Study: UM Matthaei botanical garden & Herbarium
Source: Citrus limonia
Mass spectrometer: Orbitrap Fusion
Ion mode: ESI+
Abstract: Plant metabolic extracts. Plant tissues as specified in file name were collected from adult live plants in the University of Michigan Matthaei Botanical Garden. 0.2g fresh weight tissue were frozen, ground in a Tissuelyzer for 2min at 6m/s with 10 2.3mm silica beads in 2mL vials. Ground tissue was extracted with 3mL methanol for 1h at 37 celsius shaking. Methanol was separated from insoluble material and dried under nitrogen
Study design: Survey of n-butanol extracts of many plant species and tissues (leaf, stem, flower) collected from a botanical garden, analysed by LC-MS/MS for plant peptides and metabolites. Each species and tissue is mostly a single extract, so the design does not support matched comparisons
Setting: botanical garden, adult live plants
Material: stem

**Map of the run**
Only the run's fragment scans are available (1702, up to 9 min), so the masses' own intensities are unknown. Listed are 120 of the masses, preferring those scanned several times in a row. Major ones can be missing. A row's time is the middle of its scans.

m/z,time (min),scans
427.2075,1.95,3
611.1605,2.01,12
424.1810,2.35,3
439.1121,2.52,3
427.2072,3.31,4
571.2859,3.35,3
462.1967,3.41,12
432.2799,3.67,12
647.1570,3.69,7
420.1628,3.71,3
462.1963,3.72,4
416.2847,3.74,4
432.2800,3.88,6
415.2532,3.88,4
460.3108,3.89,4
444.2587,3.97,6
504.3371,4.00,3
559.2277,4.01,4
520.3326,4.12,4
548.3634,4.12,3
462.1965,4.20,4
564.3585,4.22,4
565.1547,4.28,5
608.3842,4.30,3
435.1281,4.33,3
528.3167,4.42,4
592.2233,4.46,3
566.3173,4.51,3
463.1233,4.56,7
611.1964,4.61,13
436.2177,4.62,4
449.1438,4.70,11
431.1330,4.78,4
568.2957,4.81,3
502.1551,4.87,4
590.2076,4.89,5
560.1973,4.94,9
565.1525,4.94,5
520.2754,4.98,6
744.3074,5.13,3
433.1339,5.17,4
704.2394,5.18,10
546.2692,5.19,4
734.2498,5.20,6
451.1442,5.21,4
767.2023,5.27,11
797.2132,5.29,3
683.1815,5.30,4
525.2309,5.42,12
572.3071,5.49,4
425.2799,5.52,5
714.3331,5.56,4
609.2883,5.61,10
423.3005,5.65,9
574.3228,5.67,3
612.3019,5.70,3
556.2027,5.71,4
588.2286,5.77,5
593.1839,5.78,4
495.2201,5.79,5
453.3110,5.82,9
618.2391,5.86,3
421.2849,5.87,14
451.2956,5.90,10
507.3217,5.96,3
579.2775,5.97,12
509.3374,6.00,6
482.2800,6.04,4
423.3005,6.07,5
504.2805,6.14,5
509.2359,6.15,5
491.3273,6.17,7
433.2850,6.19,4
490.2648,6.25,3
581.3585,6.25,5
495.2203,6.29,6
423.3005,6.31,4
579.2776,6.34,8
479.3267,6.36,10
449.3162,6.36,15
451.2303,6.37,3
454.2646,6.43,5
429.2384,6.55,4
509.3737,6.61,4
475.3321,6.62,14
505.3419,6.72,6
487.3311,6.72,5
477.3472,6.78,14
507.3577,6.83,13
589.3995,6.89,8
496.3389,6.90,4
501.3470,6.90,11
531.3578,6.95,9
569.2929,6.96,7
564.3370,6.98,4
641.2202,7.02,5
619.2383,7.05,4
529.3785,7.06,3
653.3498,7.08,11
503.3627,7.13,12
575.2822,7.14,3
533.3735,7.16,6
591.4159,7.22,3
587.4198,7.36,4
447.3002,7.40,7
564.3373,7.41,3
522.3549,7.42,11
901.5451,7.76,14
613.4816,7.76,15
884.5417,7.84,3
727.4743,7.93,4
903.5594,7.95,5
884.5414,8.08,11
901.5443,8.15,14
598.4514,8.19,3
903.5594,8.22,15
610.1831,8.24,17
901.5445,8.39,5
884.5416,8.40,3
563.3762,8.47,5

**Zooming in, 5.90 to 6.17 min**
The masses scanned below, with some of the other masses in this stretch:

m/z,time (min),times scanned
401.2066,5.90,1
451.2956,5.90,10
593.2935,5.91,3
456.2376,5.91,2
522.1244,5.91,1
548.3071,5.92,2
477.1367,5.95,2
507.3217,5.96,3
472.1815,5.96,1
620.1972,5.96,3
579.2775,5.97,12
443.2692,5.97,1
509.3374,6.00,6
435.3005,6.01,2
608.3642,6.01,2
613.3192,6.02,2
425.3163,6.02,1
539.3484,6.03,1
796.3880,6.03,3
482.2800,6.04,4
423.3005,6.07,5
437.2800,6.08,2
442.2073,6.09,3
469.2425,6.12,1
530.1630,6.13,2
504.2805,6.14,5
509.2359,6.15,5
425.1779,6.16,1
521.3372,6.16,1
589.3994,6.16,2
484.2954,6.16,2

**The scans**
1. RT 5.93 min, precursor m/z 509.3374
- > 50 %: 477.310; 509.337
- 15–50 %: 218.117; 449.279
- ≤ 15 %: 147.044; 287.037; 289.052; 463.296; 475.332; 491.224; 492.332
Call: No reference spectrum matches. Candidate ion formulas, none certain: C31H45N2O4+, score 0.59. Top candidate: [M+H]+ of C31H44N2O4. If C31H45N2O4+: fragment formulas: 477.310 C30H41N2O3+, 463.296 C29H39N2O3+, 449.279 C28H37N2O3+, 218.117 C13H16NO2+, 147.044 C9H7O2+. Neutral losses: C2H6O to 463.296.

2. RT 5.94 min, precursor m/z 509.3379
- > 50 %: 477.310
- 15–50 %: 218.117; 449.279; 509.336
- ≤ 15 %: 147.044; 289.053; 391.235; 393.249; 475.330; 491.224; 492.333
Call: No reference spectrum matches. Candidate ion formulas, none certain: C31H45N2O4+, score 0.08.

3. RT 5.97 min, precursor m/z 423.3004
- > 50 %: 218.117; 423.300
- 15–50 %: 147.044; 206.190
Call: Ion formula probably C27H39N2O2+.
Fragment ions:
- 147.044 C9H7O2+
- 206.190 C14H24N+
- 218.117 C13H16NO2+
- 423.300 C27H39N2O2+ (precursor)

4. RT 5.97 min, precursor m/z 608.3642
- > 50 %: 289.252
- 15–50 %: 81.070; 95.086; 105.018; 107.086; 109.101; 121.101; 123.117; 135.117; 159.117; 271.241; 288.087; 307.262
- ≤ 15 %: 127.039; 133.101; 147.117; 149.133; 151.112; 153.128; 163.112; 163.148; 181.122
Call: Ion formula probably C29H54NO12+. This ion alone may not settle the call.
Fragment ions:
- 81.070 C6H9+
- 95.086 C7H11+
- 105.018 C3H5O4+
- 107.086 C8H11+
- 109.101 C8H13+
- 121.101 C9H13+
- 123.117 C9H15+
- 127.039 C6H7O3+
- 133.101 C10H13+
- 135.117 C10H15+
- 147.117 C11H15+
- 149.133 C11H17+
- 151.112 C10H15O+
- 153.128 C10H17O+
- 159.117 C12H15+
- 163.112 C11H15O+
- 163.148 C12H19+
- 181.122 C11H17O2+
- 271.241 C20H31+
- 288.087 C15H14NO5+
- 289.252 C20H33O+

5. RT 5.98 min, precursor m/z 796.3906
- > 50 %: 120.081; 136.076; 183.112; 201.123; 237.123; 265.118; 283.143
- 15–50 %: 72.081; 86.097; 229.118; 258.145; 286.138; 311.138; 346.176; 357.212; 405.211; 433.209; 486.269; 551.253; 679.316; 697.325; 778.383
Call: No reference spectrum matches. Formula: undetermined. Neutral losses: H2O to 778.383. Fragments with one fitting formula: 136.076 C8H10NO+, 120.081 C8H10N+, 86.097 C5H12N+, 72.081 C4H10N+.

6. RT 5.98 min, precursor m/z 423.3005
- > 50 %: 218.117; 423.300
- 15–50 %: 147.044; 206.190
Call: Ion formula probably C27H39N2O2+.
Fragment ions:
- 147.044 C9H7O2+
- 206.190 C14H24N+
- 218.117 C13H16NO2+
- 423.300 C27H39N2O2+ (precursor)

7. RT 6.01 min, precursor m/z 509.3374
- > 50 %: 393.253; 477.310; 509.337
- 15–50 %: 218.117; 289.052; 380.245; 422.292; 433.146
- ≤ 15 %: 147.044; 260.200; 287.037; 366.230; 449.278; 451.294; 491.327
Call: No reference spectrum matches. Candidate ion formulas, none certain: C31H45N2O4+, score 0.55. Top candidate: [M+H]+ of C31H44N2O4. If C31H45N2O4+: fragments: 477.310 C30H41N2O3+, 393.253 C25H33N2O2+, 218.117 C13H16NO2+, 147.044 C9H7O2+.

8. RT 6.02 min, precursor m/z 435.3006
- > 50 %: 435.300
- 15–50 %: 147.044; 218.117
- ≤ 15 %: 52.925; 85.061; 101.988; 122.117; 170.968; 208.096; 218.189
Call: Composition C28H39N2O2+; not identified further.
Fragment ions:
- 147.044 C9H7O2+
- 218.117 C13H16NO2+
- 435.300 C28H39N2O2+ (precursor)

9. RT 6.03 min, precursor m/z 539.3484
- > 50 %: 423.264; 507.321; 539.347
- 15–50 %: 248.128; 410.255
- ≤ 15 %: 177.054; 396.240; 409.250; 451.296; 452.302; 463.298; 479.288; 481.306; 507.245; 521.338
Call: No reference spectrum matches. Candidate ion formulas, none certain: C32H47N2O5+, score 0.51. If C32H47N2O5+: assigned product ions: 521.338 C32H45N2O4+, 507.321 C31H43N2O4+, 481.306 C29H41N2O4+, 423.264 C26H35N2O3+, 248.128 C14H18NO3+, 177.054 C10H9O3+.

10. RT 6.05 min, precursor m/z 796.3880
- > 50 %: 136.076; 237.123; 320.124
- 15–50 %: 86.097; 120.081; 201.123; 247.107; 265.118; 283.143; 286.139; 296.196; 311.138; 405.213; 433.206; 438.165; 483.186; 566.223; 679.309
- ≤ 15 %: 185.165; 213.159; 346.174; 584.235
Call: Likely formula C39H53N7O11 ([M+H]+, ion C39H54N7O11+). Likely class: Carboxylic acids and derivatives.
Fragment ions:
- 86.097 C5H12N+
- 120.081 C8H10N+
- 136.076 C8H10NO+
- 185.165 C10H21N2O+
- 201.123 C9H17N2O3+
- 213.159 C11H21N2O2+
- 237.123 C12H17N2O3+
- 247.107 C11H13N5O2+•
- 265.118 C13H17N2O4+
- 286.139 C12H20N3O5+
- 296.196 C13H24N6O2+•
- 320.124 C15H18N3O5+
- 483.186 C23H31O11+
- 584.235 C28H34N5O9+
- 679.309 C34H43N6O9+
Ranked candidates for C39H53N7O11 [M+H]+:
- Cyclo(aspartylleucylthreonylvalyltyrosylphenylalanylglycyl), CC(C)CC1NC(=O)C(CC(=O)O)NC(=O)CNC(=O)C(Cc2ccccc2)NC(=O)C(Cc2ccc(O)cc2)NC(=O)C(C(C)O)NC(=O)C(C(C)C)NC1=O (18%)
- CCC(C)C1NC(=O)C(CC(=O)O)NC(=O)CNC(=O)C(Cc2ccccc2)NC(=O)C(Cc2ccc(O)cc2)NC(=O)C(C(C)O)NC(=O)C(C(C)C)NC1=O (in silico) (3%)
- other (79%)

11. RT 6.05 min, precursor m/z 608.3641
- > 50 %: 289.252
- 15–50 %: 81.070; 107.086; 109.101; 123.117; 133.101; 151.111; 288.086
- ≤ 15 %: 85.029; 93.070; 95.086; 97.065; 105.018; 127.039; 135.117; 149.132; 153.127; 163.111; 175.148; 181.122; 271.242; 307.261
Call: Likely formula C29H50O12 ([M+NH4]+, ion C29H54NO12+). This ion alone may not settle the call.
Fragment ions:
- 81.070 C6H9+
- 85.029 C4H5O2+
- 93.070 C7H9+
- 95.086 C7H11+
- 97.065 C6H9O+
- 105.018 C3H5O4+
- 107.086 C8H11+
- 109.101 C8H13+
- 123.117 C9H15+
- 127.039 C6H7O3+
- 133.101 C10H13+
- 135.117 C10H15+
- 149.132 C11H17+
- 151.111 C10H15O+
- 153.127 C10H17O+
- 163.111 C11H15O+
- 175.148 C13H19+
- 181.122 C11H17O2+
- 271.242 C20H31+
- 288.086 C15H14NO5+

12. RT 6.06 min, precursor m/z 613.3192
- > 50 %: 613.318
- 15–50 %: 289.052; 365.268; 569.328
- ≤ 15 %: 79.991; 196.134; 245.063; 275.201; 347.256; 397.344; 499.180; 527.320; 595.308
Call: Elutes with scan 11, and the two masses fit one molecule, C29H50O12, as [M+NH4]+ there and [M+Na]+ here. The ion is then C29H50NaO12+.
Fragment ions:
- 245.063 C8H14NaO7+
- 275.201 C18H27O2+
- 347.256 C20H36NaO3+
- 365.268 C20H38NaO4+
- 499.180 C21H32NaO12+
- 527.320 C26H48NaO9+
- 595.308 C29H48NaO11+
- 613.318 C29H50NaO12+ (precursor)

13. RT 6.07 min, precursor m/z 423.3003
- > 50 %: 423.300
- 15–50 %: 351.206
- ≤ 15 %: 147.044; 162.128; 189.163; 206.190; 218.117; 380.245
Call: Ion formula probably C27H39N2O2+.
Fragment ions:
- 147.044 C9H7O2+
- 206.190 C14H24N+
- 218.117 C13H16NO2+
- 380.245 C24H32N2O2+•
- 423.300 C27H39N2O2+ (precursor)

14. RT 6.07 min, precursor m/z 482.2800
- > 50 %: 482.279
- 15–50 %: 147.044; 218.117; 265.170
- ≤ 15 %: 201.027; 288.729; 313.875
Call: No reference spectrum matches. Candidate ion formulas, none certain: C31H36N3O2+, score 0.32.

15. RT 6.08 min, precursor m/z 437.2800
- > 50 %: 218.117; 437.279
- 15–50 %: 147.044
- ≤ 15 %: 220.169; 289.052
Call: Ion formula probably C27H37N2O3+.
Fragment ions:
- 147.044 C9H7O2+
- 218.117 C13H16NO2+
- 220.169 C14H22NO+
- 437.279 C27H37N2O3+ (precursor)

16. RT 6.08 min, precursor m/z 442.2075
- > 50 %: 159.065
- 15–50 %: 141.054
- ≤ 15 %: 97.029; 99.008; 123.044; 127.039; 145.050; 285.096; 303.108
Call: Likely formula C21H28O9 ([M+NH4]+, ion C21H32NO9+).
Fragment ions:
- 97.029 C5H5O2+
- 123.044 C7H7O2+
- 127.039 C6H7O3+
- 141.054 C7H9O3+
- 159.065 C7H11O4+

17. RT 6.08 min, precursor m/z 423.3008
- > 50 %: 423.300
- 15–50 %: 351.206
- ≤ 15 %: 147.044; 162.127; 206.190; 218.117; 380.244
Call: Ion formula probably C27H39N2O2+.

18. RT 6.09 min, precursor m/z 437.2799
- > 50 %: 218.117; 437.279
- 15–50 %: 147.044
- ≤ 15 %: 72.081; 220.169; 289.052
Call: Ion formula probably C27H37N2O3+.
Fragment ions:
- 147.044 C9H7O2+
- 218.117 C13H16NO2+
- 437.279 C27H37N2O3+ (precursor)

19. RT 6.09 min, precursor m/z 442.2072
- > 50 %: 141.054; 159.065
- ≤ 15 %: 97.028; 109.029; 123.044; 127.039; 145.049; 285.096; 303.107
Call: Likely formula C21H28O9 ([M+NH4]+, ion C21H32NO9+).
Fragment ions:
- 97.028 C5H5O2+
- 123.044 C7H7O2+
- 127.039 C6H7O3+
- 141.054 C7H9O3+
- 145.049 C6H9O4+
- 159.065 C7H11O4+
- 285.096 C13H17O7+

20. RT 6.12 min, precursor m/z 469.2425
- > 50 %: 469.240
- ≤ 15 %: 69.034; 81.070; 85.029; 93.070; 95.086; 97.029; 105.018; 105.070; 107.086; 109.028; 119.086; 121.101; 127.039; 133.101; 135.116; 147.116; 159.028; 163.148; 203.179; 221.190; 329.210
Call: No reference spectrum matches. Formula: undetermined. Fragments with one fitting formula: 163.148 C12H19+, 127.039 C6H7O3+, 121.101 C9H13+, 119.086 C9H11+, 109.028 C6H5O2+, 107.086 C8H11+, 105.070 C8H9+, 105.018 C3H5O4+, 97.029 C5H5O2+, 95.086 C7H11+, 93.070 C7H9+, 85.029 C4H5O2+, 81.070 C6H9+, 69.034 C4H5O+.

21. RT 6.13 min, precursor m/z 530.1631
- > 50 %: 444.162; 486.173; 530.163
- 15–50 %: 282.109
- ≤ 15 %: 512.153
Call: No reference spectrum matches. Candidate ion formulas, none certain: C24H29NNaO11+, score 0.75; C30H28NO6S+, score 0.22. Top candidate: [M+Na]+ of C24H29NO11. If C24H29NNaO11+: assigned product ions: 512.153 C24H27NNaO10+, 486.173 C23H29NNaO9+, 282.109 C15H17NNaO3+. Neutral losses: H2O to 512.153.

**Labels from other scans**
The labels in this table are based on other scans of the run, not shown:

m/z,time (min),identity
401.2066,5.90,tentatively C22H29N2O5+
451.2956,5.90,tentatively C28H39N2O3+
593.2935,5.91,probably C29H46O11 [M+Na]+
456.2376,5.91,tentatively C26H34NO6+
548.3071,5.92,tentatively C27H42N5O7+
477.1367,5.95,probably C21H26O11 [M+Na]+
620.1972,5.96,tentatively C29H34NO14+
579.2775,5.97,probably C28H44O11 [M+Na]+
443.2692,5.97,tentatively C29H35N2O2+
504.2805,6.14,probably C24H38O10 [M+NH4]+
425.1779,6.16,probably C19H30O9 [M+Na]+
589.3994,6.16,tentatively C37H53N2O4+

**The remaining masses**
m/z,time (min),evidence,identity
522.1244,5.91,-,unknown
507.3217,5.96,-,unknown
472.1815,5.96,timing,probably [M+NH4]+ of the molecule that gives 477.1367 (C21H26O11)
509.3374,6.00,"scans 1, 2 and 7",unknown
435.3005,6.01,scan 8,C28H39N2O2+
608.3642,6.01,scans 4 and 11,probably C29H50O12 [M+NH4]+
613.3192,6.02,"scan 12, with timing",probably [M+Na]+ of the molecule that gives 608.3642 (C29H50O12)
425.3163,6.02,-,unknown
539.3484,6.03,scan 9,unknown
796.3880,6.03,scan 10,probably C39H53N7O11 [M+H]+
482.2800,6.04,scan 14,unknown
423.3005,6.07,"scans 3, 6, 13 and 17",tentatively C27H39N2O2+
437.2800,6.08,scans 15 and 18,tentatively C27H37N2O3+
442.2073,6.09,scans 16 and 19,probably C21H28O9 [M+NH4]+
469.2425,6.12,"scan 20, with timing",probably [M+H-H2O]+ of the molecule that gives 504.2805 (C24H38O10)
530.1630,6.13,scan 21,unknown
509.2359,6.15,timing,probably [M+Na]+ of the molecule that gives 504.2805 (C24H38O10)
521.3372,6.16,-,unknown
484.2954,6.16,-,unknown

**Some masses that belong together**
- At 5.95 min, 2 masses probably come from one molecule, C21H26O11: 477.1367 [M+Na]+ and 472.1815 [M+NH4]+.
- At 6.01 min, 2 masses probably come from one molecule, C29H50O12: 608.3642 [M+NH4]+ and 613.3192 [M+Na]+.
- At 6.14 min, 3 masses probably come from one molecule, C24H38O10: 504.2805 [M+NH4]+, 509.2359 [M+Na]+ and 469.2425 [M+H-H2O]+.